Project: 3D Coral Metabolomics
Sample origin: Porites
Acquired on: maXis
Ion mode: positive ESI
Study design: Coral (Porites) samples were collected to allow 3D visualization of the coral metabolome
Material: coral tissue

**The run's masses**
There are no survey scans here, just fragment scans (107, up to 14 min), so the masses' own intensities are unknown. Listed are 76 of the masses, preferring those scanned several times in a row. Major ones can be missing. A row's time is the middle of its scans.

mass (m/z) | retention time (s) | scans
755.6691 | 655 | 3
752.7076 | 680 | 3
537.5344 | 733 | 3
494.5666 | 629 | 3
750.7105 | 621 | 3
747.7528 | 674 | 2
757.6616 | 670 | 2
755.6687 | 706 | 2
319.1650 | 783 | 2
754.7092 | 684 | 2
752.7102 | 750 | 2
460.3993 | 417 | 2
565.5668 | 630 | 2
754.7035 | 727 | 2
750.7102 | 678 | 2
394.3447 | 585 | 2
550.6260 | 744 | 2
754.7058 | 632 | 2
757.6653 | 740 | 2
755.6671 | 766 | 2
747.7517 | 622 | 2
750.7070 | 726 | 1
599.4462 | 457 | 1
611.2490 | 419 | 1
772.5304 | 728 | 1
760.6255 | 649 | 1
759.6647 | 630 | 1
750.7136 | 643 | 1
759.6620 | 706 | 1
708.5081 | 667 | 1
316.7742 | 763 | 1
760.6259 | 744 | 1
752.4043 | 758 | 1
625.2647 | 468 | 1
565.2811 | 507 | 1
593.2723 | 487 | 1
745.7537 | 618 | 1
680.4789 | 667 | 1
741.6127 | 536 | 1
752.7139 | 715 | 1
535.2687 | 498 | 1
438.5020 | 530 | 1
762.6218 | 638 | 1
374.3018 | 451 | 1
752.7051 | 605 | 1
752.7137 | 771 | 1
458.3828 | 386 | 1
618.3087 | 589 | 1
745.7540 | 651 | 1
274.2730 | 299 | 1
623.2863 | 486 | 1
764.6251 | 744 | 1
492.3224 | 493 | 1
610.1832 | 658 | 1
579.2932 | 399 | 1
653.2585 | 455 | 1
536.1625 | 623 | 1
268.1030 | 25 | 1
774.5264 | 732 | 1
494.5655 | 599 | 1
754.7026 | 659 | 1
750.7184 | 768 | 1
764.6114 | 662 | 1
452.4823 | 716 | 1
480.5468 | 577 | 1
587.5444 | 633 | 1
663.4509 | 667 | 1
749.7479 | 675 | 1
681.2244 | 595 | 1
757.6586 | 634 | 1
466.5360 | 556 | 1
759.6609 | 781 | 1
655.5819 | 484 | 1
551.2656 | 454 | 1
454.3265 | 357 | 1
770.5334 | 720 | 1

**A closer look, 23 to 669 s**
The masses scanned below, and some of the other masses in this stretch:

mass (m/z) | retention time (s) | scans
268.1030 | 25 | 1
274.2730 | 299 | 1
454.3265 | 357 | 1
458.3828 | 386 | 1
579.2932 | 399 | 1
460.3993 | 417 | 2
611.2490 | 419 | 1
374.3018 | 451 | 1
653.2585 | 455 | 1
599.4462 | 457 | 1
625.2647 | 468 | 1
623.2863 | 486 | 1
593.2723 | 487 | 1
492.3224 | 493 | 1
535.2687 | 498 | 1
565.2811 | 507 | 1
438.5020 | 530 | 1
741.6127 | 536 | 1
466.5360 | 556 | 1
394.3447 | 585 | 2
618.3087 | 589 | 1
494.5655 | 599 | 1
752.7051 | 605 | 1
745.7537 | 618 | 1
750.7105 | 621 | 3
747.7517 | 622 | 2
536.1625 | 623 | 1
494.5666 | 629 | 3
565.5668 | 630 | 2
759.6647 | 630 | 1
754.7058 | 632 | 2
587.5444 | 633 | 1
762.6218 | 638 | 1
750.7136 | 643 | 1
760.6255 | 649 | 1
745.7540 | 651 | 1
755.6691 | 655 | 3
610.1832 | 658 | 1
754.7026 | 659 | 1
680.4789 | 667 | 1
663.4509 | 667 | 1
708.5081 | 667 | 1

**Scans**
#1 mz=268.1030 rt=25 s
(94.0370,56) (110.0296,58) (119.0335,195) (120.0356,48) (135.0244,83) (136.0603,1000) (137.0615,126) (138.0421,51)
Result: [M+H]+ of C10H13N5O4, probably Adenosine, Nc1ncnc2c1ncn2C1OC(CO)C(O)C1O. Estimated probability 0.76.
Peak formulas, by exact mass:
- 119.0335 C4H7O4+
- 136.0603 C4H10NO4+
Structure candidates for C10H13N5O4 [M+H]+, most likely first:
- Adenosine, Nc1ncnc2c1ncn2C1OC(CO)C(O)C1O: 0.76
- other: 0.24

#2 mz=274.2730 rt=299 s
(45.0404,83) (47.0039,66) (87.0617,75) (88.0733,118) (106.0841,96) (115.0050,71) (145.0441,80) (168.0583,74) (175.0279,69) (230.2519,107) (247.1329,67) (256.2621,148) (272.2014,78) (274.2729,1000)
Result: Tentative composition C16H36NO2+.

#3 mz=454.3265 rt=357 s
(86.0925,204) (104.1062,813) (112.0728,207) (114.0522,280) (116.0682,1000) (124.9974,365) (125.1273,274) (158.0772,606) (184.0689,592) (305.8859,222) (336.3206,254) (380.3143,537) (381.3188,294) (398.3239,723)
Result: No confident match or formula.

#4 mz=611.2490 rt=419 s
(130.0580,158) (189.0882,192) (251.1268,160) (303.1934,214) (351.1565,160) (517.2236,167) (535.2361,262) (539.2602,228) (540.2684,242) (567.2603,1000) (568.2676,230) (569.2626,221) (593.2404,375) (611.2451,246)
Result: Tentative composition C34H35N4O7+.

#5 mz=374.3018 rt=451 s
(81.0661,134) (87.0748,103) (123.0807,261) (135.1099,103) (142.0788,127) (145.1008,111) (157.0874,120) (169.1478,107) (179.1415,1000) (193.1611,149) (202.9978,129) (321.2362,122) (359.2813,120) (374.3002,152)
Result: No confident match or formula.

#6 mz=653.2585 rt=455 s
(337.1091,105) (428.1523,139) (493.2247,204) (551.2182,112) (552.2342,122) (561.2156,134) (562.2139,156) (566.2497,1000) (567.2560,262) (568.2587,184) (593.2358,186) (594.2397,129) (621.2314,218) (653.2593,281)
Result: Losses from the precursor: CH4O to 621.2314, C2H4O2 to 593.2358.

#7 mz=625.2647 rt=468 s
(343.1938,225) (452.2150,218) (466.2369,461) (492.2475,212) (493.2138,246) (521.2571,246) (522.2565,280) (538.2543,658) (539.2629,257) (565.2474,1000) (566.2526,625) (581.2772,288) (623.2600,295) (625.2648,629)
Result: Tentative composition C35H37N4O7+. Estimated probability 0.61.
Peak formulas, by exact mass:
- 343.1938 C22H23N4+
- 493.2138 C31H29N2O4+
- 539.2629 C32H35N4O4+ (loss of C3H2O3)
- 565.2474 C33H33N4O5+ (loss of C2H4O2)
- 581.2772 C34H37N4O5+ (loss of CO2)

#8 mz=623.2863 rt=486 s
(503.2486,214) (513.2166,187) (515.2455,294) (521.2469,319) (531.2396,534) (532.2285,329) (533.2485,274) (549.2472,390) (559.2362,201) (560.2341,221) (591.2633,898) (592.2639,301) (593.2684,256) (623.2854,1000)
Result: Tentative composition C36H39N4O6+. Estimated probability 0.61. Class: Tetrapyrroles and derivatives.
Peak formulas, by exact mass:
- 521.2469 C33H33N2O4+
- 531.2396 C33H31N4O3+ (loss of C3H8O3)
- 549.2472 C33H33N4O4+ (loss of C3H6O2)
- 559.2362 C34H31N4O4+
- 591.2633 C35H35N4O5+ (loss of CH4O)
- 623.2854 C36H39N4O6+ precursor
Structure candidates for C36H38N4O6 [M+H]+, most likely first:
- C=Cc1c2[nH]c(c1C)C=C1NC(=C3c4[nH]c(c(C)c4C(=O)C3C(=O)OC)C=c3[nH]c(c(C=O)c3CC)=C2)C(CCC(=O)OC)C1C: 0.10
- COC(=O)CCC1=C(C)C2=NC1=CC1=NC(=CC3=NC(=Cc4[nH]c(c(=C(C)O)c4C)=C2)C(C(C)=O)=C3C)C(C)=C1CCC(=O)OC: 0.09
- COC(=O)CCC1=C(C)c2cc3[nH]c(cc4nc(cc5[nH]c(cc1n2)c(CCC(=O)OC)c5C)C(C1CO1)=C4C)c(C1CO1)c3C: 0.08
- COC(=O)CCC1=C(C)c2cc3[nH]c(cc4[nH]c(cc5nc(cc1n2)C(CCC(=O)OC)=C5C)c(C1CO1)c4C)c(C1CO1)c3C: 0.07
- COC(=O)CCc1c(C)c2cc3nc(cc4nc(cc5[nH]c(cc1[nH]2)c(CCC(=O)OC)c5C)C(C1CO1)=C4C)C(C1CO1)=C3C: 0.04
- other: 0.62

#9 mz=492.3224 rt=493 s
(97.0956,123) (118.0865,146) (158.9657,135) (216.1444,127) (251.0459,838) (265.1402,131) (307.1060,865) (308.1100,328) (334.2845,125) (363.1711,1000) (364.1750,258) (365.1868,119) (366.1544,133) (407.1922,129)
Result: Tentative composition C30H42N3O3+. Estimated probability 0.59.
Peak formulas, by exact mass:
- 118.0865 C5H12NO2+
- 307.1060 C18H15N2O3+
- 334.2845 C20H36N3O+
- 363.1711 C22H23N2O3+
- 365.1868 C22H25N2O3+

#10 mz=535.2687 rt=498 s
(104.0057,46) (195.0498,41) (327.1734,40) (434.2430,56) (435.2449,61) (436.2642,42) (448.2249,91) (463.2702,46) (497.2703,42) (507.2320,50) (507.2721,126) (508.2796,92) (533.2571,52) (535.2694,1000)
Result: Losses from the precursor: CO to 507.2721.

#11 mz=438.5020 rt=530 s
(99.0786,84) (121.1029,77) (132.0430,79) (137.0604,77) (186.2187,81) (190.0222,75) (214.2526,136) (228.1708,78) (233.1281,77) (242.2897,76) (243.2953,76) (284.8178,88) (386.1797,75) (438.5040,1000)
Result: Tentative composition C30H64N+.

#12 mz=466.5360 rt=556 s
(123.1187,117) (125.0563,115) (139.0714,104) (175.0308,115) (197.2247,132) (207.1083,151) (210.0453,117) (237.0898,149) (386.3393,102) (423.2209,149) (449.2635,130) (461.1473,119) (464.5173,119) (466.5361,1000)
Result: Tentative composition C32H68N+. This scan alone may not settle the call.

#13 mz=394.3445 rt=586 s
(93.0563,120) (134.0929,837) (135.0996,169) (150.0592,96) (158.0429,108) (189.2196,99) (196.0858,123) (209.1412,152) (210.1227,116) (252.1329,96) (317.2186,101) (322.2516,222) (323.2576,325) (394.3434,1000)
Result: Tentative composition C28H44N+. This scan alone may not settle the call.

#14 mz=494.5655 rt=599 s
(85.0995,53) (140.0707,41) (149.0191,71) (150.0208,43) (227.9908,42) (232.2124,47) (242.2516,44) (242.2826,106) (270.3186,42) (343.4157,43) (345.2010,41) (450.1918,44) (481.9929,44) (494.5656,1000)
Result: Tentative composition C34H72N+.

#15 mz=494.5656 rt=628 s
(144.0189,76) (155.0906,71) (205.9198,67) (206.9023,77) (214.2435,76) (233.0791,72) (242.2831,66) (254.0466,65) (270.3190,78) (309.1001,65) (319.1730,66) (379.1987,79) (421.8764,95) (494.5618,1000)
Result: Tentative composition C34H72N+.

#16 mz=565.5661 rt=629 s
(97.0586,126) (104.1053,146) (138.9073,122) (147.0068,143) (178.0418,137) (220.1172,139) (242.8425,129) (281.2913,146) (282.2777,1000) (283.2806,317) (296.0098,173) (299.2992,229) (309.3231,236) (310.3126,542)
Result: Tentative composition C36H73N2O2+. Some main peaks are unassigned, so the spectrum may be mixed.

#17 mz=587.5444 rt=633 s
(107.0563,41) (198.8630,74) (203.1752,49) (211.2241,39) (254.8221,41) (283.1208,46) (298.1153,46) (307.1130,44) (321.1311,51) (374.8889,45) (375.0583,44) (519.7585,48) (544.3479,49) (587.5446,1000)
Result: Composition C36H72N2NaO2+; not identified further. This ion alone may not settle the call.

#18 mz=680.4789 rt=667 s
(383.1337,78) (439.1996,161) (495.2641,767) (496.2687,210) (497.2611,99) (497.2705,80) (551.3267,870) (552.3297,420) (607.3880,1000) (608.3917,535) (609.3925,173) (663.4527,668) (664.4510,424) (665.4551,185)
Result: Tentative composition C42H67NO4P+. Estimated probability 0.86.
Peak formulas, by exact mass:
- 439.1996 C26H32O4P+
- 495.2641 C30H40O4P+
- 551.3267 C34H48O4P+
- 607.3880 C38H56O4P+ (loss of C4H11N)
- 663.4527 C42H64O4P+ (loss of NH3)
- 664.4510 C41H63NO4P+ (loss of CH4)

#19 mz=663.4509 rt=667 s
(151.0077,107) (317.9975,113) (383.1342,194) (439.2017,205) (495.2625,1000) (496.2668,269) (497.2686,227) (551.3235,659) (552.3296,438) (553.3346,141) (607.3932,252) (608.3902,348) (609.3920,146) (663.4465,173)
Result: Composition C42H64O4P+; not identified further. This scan alone may not settle the call. Some main peaks are unassigned, so the spectrum may be mixed.

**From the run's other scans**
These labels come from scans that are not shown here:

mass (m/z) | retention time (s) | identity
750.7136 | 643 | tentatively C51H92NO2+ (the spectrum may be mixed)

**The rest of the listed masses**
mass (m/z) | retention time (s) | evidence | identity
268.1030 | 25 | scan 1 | likely Adenosine, C10H13N5O4 [M+H]+
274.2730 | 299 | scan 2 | tentatively C16H36NO2+
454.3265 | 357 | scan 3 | not assigned
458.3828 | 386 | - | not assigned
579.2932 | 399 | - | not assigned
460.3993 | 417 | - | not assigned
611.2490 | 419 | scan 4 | tentatively C34H35N4O7+
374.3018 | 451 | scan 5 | not assigned
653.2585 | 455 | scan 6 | not assigned
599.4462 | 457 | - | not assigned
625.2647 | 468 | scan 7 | tentatively C35H37N4O7+
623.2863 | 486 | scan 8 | tentatively C36H39N4O6+
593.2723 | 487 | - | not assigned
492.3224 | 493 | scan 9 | tentatively C30H42N3O3+
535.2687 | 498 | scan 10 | not assigned
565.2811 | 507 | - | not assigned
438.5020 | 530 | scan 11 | tentatively C30H64N+
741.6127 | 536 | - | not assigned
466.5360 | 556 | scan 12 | tentatively C32H68N+
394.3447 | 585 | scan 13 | tentatively C28H44N+
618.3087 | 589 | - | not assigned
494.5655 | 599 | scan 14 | tentatively C34H72N+
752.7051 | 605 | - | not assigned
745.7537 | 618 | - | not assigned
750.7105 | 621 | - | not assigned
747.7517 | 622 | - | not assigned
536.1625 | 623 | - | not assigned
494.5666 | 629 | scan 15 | tentatively C34H72N+
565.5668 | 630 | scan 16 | tentatively C36H73N2O2+ (the spectrum may be mixed)
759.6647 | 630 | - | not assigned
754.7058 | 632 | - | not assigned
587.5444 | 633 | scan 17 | probably C36H72N2NaO2+
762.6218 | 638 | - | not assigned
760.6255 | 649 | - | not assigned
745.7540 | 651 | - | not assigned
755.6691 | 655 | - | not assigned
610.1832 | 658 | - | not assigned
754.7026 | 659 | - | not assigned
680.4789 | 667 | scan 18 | tentatively C42H67NO4P+
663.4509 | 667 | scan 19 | probably C42H64O4P+ (the spectrum may be mixed)
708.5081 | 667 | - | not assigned